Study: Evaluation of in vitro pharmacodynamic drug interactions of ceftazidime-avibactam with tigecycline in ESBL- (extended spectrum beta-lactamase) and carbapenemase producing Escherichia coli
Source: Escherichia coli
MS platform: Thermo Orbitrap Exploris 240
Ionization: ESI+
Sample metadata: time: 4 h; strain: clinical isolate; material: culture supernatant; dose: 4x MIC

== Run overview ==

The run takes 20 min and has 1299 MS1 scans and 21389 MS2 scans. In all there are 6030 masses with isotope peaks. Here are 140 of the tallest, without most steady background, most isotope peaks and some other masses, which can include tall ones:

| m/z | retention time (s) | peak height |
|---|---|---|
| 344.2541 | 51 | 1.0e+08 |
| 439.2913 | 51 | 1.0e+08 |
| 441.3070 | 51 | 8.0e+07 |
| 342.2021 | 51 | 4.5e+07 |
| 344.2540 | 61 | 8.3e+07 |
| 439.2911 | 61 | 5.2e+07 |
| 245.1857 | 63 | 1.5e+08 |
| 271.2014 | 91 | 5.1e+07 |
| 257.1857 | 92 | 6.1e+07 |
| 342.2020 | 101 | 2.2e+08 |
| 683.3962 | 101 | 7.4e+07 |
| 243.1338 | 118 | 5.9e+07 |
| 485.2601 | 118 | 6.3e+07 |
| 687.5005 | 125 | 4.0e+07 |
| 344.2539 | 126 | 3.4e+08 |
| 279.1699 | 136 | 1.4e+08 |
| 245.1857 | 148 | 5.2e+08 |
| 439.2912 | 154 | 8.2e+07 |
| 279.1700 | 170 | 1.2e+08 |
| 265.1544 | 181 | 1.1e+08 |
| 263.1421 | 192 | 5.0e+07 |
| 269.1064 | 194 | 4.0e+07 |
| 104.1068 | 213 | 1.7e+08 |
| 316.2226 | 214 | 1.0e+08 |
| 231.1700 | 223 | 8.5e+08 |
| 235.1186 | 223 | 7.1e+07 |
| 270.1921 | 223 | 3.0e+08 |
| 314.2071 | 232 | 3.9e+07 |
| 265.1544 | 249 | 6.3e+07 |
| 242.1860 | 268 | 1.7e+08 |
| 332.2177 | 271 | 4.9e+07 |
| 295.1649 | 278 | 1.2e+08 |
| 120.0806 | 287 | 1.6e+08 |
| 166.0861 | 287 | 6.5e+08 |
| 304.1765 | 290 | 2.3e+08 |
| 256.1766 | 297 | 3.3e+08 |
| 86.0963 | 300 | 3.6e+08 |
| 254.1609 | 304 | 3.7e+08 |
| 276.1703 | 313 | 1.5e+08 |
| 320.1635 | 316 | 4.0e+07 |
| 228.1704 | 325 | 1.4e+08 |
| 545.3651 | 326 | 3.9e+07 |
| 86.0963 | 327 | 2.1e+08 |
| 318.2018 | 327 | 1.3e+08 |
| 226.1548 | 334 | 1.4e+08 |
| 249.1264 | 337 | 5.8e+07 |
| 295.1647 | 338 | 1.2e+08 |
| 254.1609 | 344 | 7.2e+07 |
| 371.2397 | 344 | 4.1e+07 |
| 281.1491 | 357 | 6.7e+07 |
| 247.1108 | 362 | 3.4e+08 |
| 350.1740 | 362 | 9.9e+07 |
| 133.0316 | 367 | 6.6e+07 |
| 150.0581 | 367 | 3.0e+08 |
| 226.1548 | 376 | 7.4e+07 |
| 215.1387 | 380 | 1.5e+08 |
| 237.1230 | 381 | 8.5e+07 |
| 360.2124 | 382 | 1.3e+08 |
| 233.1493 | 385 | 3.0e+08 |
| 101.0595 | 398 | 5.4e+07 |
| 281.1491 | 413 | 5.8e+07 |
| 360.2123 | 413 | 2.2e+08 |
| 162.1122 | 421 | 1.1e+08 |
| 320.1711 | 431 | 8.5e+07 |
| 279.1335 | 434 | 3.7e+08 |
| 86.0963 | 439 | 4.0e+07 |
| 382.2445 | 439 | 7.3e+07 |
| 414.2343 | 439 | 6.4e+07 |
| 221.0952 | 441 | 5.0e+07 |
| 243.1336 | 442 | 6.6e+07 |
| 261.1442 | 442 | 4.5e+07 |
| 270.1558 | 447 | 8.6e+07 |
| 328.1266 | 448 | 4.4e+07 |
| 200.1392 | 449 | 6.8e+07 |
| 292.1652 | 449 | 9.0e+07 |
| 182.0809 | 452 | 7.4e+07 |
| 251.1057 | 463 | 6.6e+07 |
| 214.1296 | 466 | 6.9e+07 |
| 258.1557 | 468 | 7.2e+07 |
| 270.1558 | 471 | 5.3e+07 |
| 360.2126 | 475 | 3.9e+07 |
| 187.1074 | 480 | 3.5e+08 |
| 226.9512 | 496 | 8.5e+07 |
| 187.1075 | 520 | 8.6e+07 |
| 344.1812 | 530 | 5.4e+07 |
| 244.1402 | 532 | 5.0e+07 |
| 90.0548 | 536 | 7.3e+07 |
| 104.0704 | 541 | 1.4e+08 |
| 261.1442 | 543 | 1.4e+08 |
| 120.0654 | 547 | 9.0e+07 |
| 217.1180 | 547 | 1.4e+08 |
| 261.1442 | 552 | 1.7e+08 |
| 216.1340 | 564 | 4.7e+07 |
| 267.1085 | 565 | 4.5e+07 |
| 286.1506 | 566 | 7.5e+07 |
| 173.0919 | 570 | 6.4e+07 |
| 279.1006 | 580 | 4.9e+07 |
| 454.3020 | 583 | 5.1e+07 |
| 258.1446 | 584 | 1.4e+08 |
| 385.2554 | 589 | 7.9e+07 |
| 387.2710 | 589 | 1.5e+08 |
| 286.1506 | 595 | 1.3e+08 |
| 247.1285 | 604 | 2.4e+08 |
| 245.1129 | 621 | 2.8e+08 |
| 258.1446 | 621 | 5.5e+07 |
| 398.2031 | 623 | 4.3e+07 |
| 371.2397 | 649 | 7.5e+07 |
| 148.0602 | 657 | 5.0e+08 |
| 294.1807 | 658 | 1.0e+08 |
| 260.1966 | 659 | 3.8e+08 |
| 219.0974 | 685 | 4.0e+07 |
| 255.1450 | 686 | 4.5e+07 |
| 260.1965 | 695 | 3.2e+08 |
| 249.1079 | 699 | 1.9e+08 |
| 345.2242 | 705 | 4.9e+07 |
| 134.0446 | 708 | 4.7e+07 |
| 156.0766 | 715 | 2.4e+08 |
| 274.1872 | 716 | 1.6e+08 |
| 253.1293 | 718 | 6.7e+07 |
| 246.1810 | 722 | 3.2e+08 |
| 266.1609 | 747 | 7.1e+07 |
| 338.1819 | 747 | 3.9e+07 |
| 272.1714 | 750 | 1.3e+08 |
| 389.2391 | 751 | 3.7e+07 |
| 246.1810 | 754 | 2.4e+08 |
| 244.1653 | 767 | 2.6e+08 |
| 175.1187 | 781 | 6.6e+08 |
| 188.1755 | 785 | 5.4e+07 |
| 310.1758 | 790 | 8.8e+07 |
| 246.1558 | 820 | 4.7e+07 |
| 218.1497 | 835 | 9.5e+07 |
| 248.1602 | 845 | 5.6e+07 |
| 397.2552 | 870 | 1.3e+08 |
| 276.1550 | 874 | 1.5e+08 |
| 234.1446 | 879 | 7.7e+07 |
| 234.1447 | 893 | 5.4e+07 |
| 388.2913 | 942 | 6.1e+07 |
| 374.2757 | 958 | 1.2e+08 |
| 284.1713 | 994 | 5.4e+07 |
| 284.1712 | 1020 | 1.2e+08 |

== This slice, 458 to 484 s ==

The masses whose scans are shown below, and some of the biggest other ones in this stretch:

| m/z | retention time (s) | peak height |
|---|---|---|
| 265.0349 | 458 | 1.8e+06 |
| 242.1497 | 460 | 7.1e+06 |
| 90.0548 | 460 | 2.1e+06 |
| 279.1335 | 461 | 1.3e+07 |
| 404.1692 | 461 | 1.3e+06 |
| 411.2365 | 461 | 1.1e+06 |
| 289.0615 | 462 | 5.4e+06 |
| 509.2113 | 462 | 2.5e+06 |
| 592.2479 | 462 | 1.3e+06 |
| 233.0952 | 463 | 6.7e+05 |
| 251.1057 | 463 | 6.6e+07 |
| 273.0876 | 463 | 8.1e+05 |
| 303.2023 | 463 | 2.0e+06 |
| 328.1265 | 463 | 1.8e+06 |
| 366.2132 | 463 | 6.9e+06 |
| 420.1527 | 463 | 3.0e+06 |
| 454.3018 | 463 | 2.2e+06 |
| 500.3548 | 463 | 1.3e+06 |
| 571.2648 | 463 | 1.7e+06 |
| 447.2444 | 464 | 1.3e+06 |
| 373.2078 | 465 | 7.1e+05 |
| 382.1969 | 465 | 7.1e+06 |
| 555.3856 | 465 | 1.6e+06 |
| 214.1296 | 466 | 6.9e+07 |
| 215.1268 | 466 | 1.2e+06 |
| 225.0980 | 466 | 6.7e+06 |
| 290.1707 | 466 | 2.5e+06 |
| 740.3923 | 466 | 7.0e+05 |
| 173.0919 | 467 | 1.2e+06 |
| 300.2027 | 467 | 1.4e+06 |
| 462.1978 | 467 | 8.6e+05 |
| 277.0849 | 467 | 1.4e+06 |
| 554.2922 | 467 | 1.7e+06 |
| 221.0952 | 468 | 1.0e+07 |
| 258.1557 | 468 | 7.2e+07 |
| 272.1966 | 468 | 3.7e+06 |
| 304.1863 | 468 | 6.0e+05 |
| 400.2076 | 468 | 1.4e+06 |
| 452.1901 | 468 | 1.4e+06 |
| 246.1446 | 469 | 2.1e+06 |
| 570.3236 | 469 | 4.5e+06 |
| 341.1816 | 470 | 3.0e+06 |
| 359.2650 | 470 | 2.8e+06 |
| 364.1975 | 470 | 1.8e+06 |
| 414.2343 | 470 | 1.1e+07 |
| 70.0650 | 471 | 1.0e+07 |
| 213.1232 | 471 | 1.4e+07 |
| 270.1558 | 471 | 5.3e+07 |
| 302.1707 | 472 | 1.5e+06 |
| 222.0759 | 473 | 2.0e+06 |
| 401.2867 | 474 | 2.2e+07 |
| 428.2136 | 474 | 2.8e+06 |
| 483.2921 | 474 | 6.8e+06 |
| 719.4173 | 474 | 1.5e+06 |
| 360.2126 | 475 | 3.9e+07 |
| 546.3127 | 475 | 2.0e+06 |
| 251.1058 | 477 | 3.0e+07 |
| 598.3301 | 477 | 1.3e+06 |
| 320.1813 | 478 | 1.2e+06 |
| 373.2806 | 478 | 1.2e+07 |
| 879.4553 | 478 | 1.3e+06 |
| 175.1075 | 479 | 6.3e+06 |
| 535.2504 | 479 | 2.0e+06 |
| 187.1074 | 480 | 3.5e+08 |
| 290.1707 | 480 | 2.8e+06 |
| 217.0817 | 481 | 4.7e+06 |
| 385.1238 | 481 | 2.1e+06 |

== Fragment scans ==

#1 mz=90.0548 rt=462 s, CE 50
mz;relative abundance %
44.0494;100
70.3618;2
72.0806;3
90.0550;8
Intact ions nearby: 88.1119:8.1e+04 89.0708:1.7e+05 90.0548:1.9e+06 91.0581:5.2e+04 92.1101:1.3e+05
[M+H]+ of C3H7NO2; best candidate, uncertain: Alanine, CC(N)C(=O)O. (p = 0.51).
Ranked candidates for C3H7NO2 [M+H]+: 0.51 Alanine, CC(N)C(=O)O; 0.13 Sarcosine, CNCC(=O)O; 0.36 none of these
Peak formulas, by exact mass: 90.0550 C3H8NO2+ precursor; 44.0494 C2H6N+

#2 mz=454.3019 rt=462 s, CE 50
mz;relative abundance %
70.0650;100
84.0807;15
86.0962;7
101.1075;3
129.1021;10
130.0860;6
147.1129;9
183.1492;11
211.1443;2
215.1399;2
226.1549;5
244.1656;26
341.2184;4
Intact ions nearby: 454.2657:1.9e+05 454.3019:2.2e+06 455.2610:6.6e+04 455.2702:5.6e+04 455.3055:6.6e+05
Likely formula C22H39N5O5 ([M+H]+, ion C22H40N5O5+). (p = 0.99). Class: Polypeptides.
Ranked candidates for C22H39N5O5 [M+H]+: 0.20 CCC(C)C(N)C(=O)N1CCCC1C(=O)N1CCCC1C(=O)NC(CCCCN)C(=O)O (in silico); 0.80 none of these
Peak formulas, by exact mass: 244.1656 C11H22N3O3+; 226.1549 C11H20N3O2+; 183.1492 C10H19N2O+; 147.1129 C6H15N2O2+; 130.0860 C6H12NO2+; 129.1021 C6H13N2O+; 86.0962 C5H12N+; 84.0807 C5H10N+; 70.0650 C4H8N+

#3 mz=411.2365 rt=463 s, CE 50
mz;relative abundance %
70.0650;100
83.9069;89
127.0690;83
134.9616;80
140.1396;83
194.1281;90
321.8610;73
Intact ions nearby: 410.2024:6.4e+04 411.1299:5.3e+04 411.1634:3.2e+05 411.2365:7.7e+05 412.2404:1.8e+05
Composition C18H36KN4O4+; not identified further. This ion alone may not settle the call. Some main peaks are unassigned, so the spectrum may be mixed.

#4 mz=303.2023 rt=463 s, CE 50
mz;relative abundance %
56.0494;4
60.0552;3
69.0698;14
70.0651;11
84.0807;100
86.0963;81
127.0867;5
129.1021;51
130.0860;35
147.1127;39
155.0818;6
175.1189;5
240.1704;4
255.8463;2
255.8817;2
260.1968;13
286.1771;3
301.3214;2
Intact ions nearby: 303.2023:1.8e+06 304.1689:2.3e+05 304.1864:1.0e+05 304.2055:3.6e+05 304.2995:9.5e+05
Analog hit: Lysylvaline | CC(C)C(NC(=O)C(N)CCCCN)C(=O)O | [M+H]+ | delta +57.0215 | +C2H3NO. Ion C13H27N4O4+, neutral C13H26N4O4. The scaffold is a hypothesis.
Peak formulas, by exact mass: 240.1704 C12H22N3O2+; 147.1127 C6H15N2O2+; 130.0860 C6H12NO2+; 129.1021 C6H13N2O+; 127.0867 C6H11N2O+; 86.0963 C5H12N+; 84.0807 C5H10N+; 70.0651 C4H8N+; 69.0698 C5H9+; 56.0494 C3H6N+

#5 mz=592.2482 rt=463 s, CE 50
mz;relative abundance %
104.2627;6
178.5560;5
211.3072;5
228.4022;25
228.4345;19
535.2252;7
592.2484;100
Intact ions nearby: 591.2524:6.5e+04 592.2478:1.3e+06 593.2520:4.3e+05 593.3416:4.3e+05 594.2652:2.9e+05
Composition C24H39KN7O8+; not identified further. This ion alone may not settle the call.

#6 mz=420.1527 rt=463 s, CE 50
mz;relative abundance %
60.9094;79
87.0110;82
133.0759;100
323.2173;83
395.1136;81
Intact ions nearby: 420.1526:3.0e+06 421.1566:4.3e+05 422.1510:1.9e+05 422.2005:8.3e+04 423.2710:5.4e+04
Composition C18H27KN3O6+; not identified further. This ion alone may not settle the call. Some main peaks are unassigned, so the spectrum may be mixed.

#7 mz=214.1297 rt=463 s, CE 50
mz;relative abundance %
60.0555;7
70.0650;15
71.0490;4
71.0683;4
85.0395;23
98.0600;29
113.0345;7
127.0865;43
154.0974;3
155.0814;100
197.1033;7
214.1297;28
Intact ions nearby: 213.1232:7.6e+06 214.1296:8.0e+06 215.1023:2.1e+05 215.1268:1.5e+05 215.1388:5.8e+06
Composition C8H16N5O2+; not identified further. (p = 1.00). Class: Carboxylic acids and derivatives.
Peak formulas, by exact mass: 214.1297 C8H16N5O2+ precursor; 197.1033 C8H13N4O2+; 155.0814 C7H11N2O2+; 127.0865 C6H11N2O+; 113.0345 C4H5N2O2+; 98.0600 C5H8NO+; 85.0395 C3H5N2O+; 70.0650 C4H8N+

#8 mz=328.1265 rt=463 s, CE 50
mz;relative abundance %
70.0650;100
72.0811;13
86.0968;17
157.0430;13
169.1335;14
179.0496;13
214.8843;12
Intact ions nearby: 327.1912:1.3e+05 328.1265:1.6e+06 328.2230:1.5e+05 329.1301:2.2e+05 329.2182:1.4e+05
Composition C12H23KN3O5+; not identified further. This ion alone may not settle the call. (p = 0.95).
Peak formulas, by exact mass: 169.1335 C9H17N2O+; 86.0968 C5H12N+; 72.0811 C4H10N+; 70.0650 C4H8N+

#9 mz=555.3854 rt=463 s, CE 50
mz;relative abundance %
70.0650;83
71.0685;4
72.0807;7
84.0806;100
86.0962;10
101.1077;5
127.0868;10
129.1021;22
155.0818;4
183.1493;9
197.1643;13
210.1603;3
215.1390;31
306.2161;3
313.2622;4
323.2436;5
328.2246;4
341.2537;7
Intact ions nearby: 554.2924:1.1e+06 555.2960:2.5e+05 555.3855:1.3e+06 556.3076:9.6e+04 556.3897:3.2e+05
Likely formula C27H50N6O6 ([M+H]+, ion C27H51N6O6+). (p = 0.98).
Peak formulas, by exact mass: 341.2537 C17H33N4O3+; 323.2436 C17H31N4O2+; 215.1390 C10H19N2O3+; 197.1643 C11H21N2O+; 183.1493 C10H19N2O+; 129.1021 C6H13N2O+; 127.0868 C6H11N2O+; 101.1077 C5H13N2+; 86.0962 C5H12N+; 84.0806 C5H10N+; 72.0807 C4H10N+; 70.0650 C4H8N+

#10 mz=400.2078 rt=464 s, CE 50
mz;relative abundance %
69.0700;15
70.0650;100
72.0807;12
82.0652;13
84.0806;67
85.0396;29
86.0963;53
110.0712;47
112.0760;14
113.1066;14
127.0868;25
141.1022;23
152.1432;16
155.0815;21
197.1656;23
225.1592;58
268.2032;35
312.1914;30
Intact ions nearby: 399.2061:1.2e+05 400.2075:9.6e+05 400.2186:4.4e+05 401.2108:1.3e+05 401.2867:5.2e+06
Ion formula probably C18H30N3O7+. This ion alone may not settle the call. (p = 0.82).
Peak formulas, by exact mass: 312.1914 C15H26N3O4+; 225.1592 C12H21N2O2+; 197.1656 C11H21N2O+; 155.0815 C7H11N2O2+; 152.1432 C10H18N+; 141.1022 C7H13N2O+; 127.0868 C6H11N2O+; 113.1066 C6H13N2+; 110.0712 C5H8N3+; 86.0963 C5H12N+; 85.0396 C3H5N2O+; 84.0806 C5H10N+; 82.0652 C5H8N+; 72.0807 C4H10N+; 70.0650 C4H8N+; 69.0700 C5H9+

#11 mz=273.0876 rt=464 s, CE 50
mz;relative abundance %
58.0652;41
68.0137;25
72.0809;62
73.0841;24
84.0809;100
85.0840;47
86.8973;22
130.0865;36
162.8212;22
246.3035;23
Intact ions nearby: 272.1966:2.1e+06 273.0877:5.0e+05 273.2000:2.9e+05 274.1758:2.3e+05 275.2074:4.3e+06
Likely Thr-Met, CSCCC(NC(=O)C(N)C(C)O)C(=O)O or a close isomer (C9H18N2O4S, [M+Na]+). (p = 0.70). Class: Carboxylic acids and derivatives. This ion alone may not settle the call.
Peak formulas, by exact mass: 130.0865 C6H12NO2+; 84.0809 C5H10N+; 72.0809 C4H10N+; 68.0137 C3H2NO+; 58.0652 C3H8N+

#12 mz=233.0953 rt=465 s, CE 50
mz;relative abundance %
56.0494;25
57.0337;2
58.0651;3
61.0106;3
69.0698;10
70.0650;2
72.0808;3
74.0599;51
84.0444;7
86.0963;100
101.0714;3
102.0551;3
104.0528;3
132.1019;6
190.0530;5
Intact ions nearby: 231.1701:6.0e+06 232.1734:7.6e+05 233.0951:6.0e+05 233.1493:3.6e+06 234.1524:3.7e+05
Ion formula probably C9H17N2O3S+. (p = 0.84) The spectrum may be mixed.
Peak formulas, by exact mass: 190.0530 C7H12NO3S+; 132.1019 C6H14NO2+; 86.0963 C5H12N+; 84.0444 C4H6NO+; 74.0599 C3H8NO+; 69.0698 C5H9+; 56.0494 C3H6N+

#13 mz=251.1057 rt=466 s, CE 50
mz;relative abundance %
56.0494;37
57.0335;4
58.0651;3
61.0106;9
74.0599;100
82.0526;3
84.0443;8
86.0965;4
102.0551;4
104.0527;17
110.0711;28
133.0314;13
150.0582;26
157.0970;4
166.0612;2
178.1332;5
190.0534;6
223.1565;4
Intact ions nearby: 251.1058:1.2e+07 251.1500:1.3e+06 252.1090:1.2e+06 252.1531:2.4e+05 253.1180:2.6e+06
Appears at about the same time as scan 11, and the two masses fit one molecule, C9H18N2O4S, as [M+Na]+ there and [M+H]+ here. Tentative: Thr-Met (C9H18N2O4S, [M+H]+), CSCCC(NC(=O)C(N)C(C)O)C(=O)O, or a close isomer. (Organic acids and derivatives > Carboxylic acids and derivatives).
Peak formulas, by exact mass: 190.0534 C7H12NO3S+; 157.0970 C7H13N2O2+; 150.0582 C5H12NO2S+; 133.0314 C5H9O2S+; 104.0527 C4H10NS+; 102.0551 C4H8NO2+; 86.0965 C5H12N+; 84.0443 C4H6NO+; 74.0599 C3H8NO+; 61.0106 C2H5S+; 58.0651 C3H8N+; 57.0335 C3H5O+; 56.0494 C3H6N+

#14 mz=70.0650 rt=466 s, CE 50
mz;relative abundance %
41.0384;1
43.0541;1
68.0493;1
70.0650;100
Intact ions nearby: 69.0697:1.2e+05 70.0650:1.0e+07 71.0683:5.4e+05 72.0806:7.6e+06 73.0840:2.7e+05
Composition C4H8N+; not identified further. (p = 0.99).
Peak formulas, by exact mass: 70.0650 C4H8N+ precursor; 43.0541 C3H7+; 41.0384 C3H5+

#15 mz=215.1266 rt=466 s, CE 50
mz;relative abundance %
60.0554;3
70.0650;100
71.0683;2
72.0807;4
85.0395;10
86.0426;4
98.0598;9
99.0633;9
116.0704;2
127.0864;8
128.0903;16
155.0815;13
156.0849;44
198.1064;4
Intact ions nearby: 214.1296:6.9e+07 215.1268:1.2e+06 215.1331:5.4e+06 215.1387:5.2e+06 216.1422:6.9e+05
Small ions: 155.0815 C7H11N2O2+, 70.0650 C4H8N+. Often a marker: 70.0650 (proline immonium); isomers are possible. No confident formula. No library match. The spectrum may be mixed.

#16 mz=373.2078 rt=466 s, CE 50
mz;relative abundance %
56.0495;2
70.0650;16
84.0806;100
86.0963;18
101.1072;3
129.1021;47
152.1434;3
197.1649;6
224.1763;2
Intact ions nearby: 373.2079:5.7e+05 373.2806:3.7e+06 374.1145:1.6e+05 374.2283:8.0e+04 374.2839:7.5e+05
Ion formula probably C16H29N4O6+. (p = 0.85) The spectrum may be mixed.
Peak formulas, by exact mass: 197.1649 C11H21N2O+; 129.1021 C6H13N2O+; 86.0963 C5H12N+; 84.0806 C5H10N+; 70.0650 C4H8N+

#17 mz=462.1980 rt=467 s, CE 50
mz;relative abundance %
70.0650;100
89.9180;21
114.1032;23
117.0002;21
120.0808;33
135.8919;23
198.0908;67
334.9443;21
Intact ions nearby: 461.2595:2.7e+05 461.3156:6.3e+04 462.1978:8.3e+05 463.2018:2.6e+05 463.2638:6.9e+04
Small ions: 120.0808 C8H10N+, 70.0650 C4H8N+. Often a marker: 120.0808 (phenylalanine immonium), 70.0650 (proline immonium); isomers are possible. No confident formula. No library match.

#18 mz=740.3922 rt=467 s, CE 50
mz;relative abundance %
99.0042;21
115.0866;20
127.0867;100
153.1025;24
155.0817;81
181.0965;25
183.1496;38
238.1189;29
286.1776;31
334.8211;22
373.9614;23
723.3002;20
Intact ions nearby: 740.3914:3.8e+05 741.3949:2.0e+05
Small ions: 155.0817 C7H11N2O2+, 153.1025 C8H13N2O+, 127.0867 C6H11N2O+, 115.0866 C5H11N2O+. No confident formula. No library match.

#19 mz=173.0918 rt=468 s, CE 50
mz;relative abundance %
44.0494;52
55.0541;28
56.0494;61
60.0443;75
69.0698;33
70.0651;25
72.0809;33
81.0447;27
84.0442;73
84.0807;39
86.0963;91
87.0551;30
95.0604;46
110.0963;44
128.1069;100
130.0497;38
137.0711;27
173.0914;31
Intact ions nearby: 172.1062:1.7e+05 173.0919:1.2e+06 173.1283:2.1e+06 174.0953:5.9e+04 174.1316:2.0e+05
Composition C7H13N2O3+; not identified further. (p = 0.98) The spectrum may be mixed.
Peak formulas, by exact mass: 173.0914 C7H13N2O3+ precursor; 137.0711 C7H9N2O+; 130.0497 C5H8NO3+; 95.0604 C5H7N2+; 87.0551 C3H7N2O+; 86.0963 C5H12N+; 84.0807 C5H10N+; 84.0442 C4H6NO+; 81.0447 C4H5N2+; 72.0809 C4H10N+; 70.0651 C4H8N+; 69.0698 C5H9+; 60.0443 C2H6NO+; 56.0494 C3H6N+; 55.0541 C4H7+; 44.0494 C2H6N+

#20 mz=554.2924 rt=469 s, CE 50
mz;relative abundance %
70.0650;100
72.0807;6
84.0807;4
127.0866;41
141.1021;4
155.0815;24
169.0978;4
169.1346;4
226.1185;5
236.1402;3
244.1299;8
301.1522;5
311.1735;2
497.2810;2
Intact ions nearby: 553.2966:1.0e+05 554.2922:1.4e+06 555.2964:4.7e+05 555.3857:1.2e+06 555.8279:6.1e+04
Likely formula C24H39N7O8 ([M+H]+, ion C24H40N7O8+). (p = 0.94). Class: Polypeptides.
Ranked candidates for C24H39N7O8 [M+H]+: 0.13 CC(NC(=O)C1CCCN1C(=O)CNC(=O)C(NC(=O)C1CCCN1C(=O)CN)C(C)C)C(=O)NCC(=O)O (in silico); 0.87 none of these
Peak formulas, by exact mass: 226.1185 C10H16N3O3+; 169.0978 C8H13N2O2+; 155.0815 C7H11N2O2+; 141.1021 C7H13N2O+; 127.0866 C6H11N2O+; 72.0807 C4H10N+; 70.0650 C4H8N+

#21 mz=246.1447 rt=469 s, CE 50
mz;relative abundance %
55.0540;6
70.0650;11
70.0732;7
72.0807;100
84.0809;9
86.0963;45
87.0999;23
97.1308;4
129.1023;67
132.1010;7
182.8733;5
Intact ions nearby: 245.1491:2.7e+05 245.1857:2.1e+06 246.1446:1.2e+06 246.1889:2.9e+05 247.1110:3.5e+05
Likely formula C10H19N3O4 ([M+H]+, ion C10H20N3O4+). (p = 0.93). Class: Carboxylic acids and derivatives.
Peak formulas, by exact mass: 132.1010 C6H14NO2+; 129.1023 C6H13N2O+; 86.0963 C5H12N+; 84.0809 C5H10N+; 72.0807 C4H10N+; 70.0650 C4H8N+; 55.0540 C4H7+

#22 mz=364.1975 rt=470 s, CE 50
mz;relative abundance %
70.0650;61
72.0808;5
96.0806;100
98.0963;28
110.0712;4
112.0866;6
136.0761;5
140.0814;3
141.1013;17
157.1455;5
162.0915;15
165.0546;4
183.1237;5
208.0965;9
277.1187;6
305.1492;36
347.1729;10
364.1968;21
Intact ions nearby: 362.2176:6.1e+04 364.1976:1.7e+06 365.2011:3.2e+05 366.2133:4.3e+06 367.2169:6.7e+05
Likely formula C17H25N5O4 ([M+H]+, ion C17H26N5O4+). (p = 0.85). Class: Carboxylic acids and derivatives.
Peak formulas, by exact mass: 364.1968 C17H26N5O4+ precursor; 305.1492 C16H21N2O4+; 277.1187 C14H17N2O4+; 208.0965 C11H14NO3+; 183.1237 C8H15N4O+; 165.0546 C9H9O3+; 162.0915 C10H12NO+; 157.1455 C7H17N4+; 141.1013 C7H13N2O+; 136.0761 C8H10NO+; 112.0866 C5H10N3+; 110.0712 C5H8N3+; 98.0963 C6H12N+; 96.0806 C6H10N+; 72.0808 C4H10N+; 70.0650 C4H8N+

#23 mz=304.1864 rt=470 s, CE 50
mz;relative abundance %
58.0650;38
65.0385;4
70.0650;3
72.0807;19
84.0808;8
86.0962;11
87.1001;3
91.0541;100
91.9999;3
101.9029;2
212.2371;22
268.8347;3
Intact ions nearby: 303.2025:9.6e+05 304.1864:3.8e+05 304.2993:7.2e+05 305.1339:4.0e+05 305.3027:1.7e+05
Composition C13H26N3O5+; not identified further. This ion alone may not settle the call. (p = 0.94).
Peak formulas, by exact mass: 91.0541 C7H7+; 86.0962 C5H12N+; 84.0808 C5H10N+; 72.0807 C4H10N+; 65.0385 C5H5+; 58.0650 C3H8N+

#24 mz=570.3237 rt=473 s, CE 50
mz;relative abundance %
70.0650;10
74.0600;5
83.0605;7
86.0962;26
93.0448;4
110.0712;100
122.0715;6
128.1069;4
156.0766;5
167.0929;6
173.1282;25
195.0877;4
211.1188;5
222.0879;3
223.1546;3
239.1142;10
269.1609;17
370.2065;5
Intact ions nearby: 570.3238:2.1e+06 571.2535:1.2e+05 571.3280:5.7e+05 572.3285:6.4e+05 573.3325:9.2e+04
Likely formula C25H43N7O8 ([M+H]+, ion C25H44N7O8+). (p = 1.00). Class: Carboxylic acids and derivatives.
Peak formulas, by exact mass: 269.1609 C12H21N4O3+; 239.1142 C10H15N4O3+; 211.1188 C9H15N4O2+; 173.1282 C8H17N2O2+; 167.0929 C7H11N4O+; 156.0766 C6H10N3O2+; 122.0715 C6H8N3+; 110.0712 C5H8N3+; 86.0962 C5H12N+; 83.0605 C4H7N2+; 74.0600 C3H8NO+; 70.0650 C4H8N+

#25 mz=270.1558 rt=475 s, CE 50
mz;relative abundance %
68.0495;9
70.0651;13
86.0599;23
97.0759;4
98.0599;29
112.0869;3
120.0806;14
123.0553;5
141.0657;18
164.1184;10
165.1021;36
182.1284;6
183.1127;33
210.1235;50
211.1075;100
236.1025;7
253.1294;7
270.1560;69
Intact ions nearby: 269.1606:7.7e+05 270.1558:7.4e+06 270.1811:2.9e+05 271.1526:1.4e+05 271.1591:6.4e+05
Likely formula C11H19N5O3 ([M+H]+, ion C11H20N5O3+). (p = 0.99). Class: Carboxylic acids and derivatives.
Ranked candidates for C11H19N5O3 [M+H]+: 0.20 N=C(N)NCCCC1NC(=O)C2CC(O)CN2C1=O (in silico); 0.80 none of these
Peak formulas, by exact mass: 270.1560 C11H20N5O3+ precursor; 253.1294 C11H17N4O3+; 211.1075 C10H15N2O3+; 210.1235 C10H16N3O2+; 183.1127 C9H15N2O2+; 182.1284 C9H16N3O+; 165.1021 C9H13N2O+; 164.1184 C9H14N3+; 141.0657 C6H9N2O2+; 123.0553 C6H7N2O+; 120.0806 C8H10N+; 98.0599 C5H8NO+; 86.0599 C4H8NO+; 70.0651 C4H8N+; 68.0495 C4H6N+

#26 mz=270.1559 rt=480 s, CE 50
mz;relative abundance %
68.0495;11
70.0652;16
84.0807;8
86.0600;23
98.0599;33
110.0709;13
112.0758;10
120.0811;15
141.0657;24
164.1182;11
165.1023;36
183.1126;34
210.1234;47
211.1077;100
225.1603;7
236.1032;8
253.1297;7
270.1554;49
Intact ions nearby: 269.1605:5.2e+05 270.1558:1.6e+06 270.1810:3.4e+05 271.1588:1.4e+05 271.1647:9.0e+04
Likely formula C11H19N5O3 ([M+H]+, ion C11H20N5O3+). (p = 0.98). Class: Carboxylic acids and derivatives.
Ranked candidates for C11H19N5O3 [M+H]+: 0.20 N=C(N)NCCCC1NC(=O)C2CC(O)CN2C1=O (in silico); 0.80 none of these
Peak formulas, by exact mass: 270.1554 C11H20N5O3+ precursor; 253.1297 C11H17N4O3+; 211.1077 C10H15N2O3+; 210.1234 C10H16N3O2+; 183.1126 C9H15N2O2+; 165.1023 C9H13N2O+; 164.1182 C9H14N3+; 141.0657 C6H9N2O2+; 120.0811 C8H10N+; 112.0758 C6H10NO+; 110.0709 C5H8N3+; 98.0599 C5H8NO+; 86.0600 C4H8NO+; 84.0807 C5H10N+; 70.0652 C4H8N+; 68.0495 C4H6N+

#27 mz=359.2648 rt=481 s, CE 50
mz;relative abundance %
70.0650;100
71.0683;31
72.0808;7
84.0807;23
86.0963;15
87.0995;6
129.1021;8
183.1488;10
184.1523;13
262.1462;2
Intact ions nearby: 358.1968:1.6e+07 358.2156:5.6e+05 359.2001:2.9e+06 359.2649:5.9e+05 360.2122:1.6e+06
Likely formula C17H34N4O4 ([M+H]+, ion C17H35N4O4+). (p = 0.99).
Peak formulas, by exact mass: 183.1488 C10H19N2O+; 129.1021 C6H13N2O+; 86.0963 C5H12N+; 84.0807 C5H10N+; 72.0808 C4H10N+; 70.0650 C4H8N+

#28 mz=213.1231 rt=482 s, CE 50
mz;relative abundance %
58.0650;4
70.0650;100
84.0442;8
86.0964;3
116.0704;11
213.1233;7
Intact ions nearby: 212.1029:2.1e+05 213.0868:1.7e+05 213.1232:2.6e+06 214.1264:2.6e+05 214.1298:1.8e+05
Composition C10H17N2O3+; not identified further. (p = 1.00). Class: Carboxylic acids and derivatives. May be an in-source fragment.
Peak formulas, by exact mass: 213.1233 C10H17N2O3+ precursor; 116.0704 C5H10NO2+; 84.0442 C4H6NO+; 70.0650 C4H8N+

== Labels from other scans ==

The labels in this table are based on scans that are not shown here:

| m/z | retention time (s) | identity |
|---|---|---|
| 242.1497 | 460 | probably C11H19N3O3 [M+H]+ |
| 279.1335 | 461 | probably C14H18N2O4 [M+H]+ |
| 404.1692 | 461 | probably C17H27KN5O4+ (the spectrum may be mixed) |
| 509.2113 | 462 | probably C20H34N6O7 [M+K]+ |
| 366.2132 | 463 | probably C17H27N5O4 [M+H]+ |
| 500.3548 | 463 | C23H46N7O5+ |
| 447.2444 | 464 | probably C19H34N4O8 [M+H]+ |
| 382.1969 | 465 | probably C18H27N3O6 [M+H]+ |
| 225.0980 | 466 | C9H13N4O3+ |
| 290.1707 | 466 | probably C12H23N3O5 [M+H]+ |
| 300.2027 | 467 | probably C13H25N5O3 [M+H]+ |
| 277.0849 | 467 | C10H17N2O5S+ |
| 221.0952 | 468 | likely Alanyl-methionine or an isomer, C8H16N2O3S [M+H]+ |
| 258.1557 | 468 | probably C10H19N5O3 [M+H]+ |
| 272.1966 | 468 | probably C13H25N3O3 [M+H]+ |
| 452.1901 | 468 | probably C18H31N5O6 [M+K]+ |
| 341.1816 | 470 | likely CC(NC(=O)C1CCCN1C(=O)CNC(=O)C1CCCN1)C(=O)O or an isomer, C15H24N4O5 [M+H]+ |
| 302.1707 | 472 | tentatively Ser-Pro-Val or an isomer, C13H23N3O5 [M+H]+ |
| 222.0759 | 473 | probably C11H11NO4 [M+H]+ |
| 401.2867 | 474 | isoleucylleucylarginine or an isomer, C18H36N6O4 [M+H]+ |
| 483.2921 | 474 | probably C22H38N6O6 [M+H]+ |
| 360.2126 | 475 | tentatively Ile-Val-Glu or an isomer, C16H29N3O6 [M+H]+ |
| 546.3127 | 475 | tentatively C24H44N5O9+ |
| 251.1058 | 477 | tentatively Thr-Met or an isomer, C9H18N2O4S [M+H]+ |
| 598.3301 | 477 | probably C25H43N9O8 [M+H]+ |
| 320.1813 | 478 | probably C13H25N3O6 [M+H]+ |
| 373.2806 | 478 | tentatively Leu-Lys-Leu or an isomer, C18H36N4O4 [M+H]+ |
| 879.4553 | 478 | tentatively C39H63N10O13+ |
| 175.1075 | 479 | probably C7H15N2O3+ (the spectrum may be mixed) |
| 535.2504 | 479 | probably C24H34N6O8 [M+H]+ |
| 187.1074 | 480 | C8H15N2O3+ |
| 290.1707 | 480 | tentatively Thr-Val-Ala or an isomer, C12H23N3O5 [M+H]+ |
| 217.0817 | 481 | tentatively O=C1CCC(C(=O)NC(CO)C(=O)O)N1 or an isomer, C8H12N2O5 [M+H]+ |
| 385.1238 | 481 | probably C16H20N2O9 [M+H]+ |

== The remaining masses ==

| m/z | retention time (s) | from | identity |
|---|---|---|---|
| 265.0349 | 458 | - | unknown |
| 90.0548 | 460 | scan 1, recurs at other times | tentatively Alanine, C3H7NO2 [M+H]+ (perhaps background, or a peak's tail) |
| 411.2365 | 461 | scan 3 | probably C18H36KN4O4+ (the spectrum may be mixed) |
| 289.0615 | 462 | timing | probably [M+K]+ of the molecule that gives 273.0876 (likely Thr-Met or an isomer) |
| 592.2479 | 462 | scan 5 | probably C24H39KN7O8+ |
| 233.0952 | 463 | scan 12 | tentatively C9H17N2O3S+ (the spectrum may be mixed) |
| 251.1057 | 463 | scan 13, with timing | probably [M+H]+ of the molecule that gives 273.0876 (likely Thr-Met or an isomer) |
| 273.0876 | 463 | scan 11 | likely Thr-Met or an isomer, C9H18N2O4S [M+Na]+ |
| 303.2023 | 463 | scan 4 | probably C13H26N4O4 [M+H]+ |
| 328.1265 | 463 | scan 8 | probably C12H23KN3O5+ |
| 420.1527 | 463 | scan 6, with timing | probably [M+K]+ of the molecule that gives 382.1969 (C18H27N3O6) |
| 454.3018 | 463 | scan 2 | probably C22H39N5O5 [M+H]+ |
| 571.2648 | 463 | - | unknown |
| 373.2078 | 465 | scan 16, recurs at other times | tentatively C16H29N4O6+ (the spectrum may be mixed) (perhaps background, or a peak's tail) |
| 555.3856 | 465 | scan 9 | probably C27H50N6O6 [M+H]+ |
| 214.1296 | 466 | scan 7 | C8H16N5O2+ |
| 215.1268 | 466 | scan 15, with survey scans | probably an isotope peak of 214.1296 |
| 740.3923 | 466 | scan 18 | unknown |
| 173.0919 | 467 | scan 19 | C7H13N2O3+ (the spectrum may be mixed) |
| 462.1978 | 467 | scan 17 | unknown |
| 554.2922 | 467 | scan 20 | probably C24H39N7O8 [M+H]+ |
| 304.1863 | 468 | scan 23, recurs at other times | probably C13H26N3O5+ (perhaps background, or a peak's tail) |
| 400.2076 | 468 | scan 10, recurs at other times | tentatively C18H30N3O7+ (perhaps background, or a peak's tail) |
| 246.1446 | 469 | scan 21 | probably C10H19N3O4 [M+H]+ |
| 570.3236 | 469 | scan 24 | probably C25H43N7O8 [M+H]+ |
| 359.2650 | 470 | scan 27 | probably C17H34N4O4 [M+H]+ |
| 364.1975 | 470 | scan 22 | probably C17H25N5O4 [M+H]+ |
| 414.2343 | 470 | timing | probably [M+H]+ of the molecule that gives 452.1901 (C18H31N5O6) |
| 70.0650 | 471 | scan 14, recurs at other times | C4H8N+ (perhaps background, or a peak's tail) |
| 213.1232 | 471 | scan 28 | C10H17N2O3+ |
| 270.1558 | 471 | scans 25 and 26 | probably C11H19N5O3 [M+H]+ |
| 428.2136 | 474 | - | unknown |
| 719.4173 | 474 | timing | probably [2M+H]+ of the molecule that gives 360.2126 (tentatively Ile-Val-Glu or an isomer) |

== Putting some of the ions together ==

- At 463 s, 3 masses probably come from one molecule, likely Thr-Met or an isomer (C9H18N2O4S): 273.0876 [M+Na]+, 251.1057 [M+H]+ and 289.0615 [M+K]+.
- At 465 s, 2 masses probably come from one molecule, C18H27N3O6: 382.1969 [M+H]+ and 420.1527 [M+K]+.
- At 468 s, 2 masses probably come from one molecule, C18H31N5O6: 452.1901 [M+K]+ and 414.2343 [M+H]+.
- At 475 s, 2 masses probably come from one molecule, tentatively Ile-Val-Glu or an isomer (C16H29N3O6): 360.2126 [M+H]+ and 719.4173 [2M+H]+.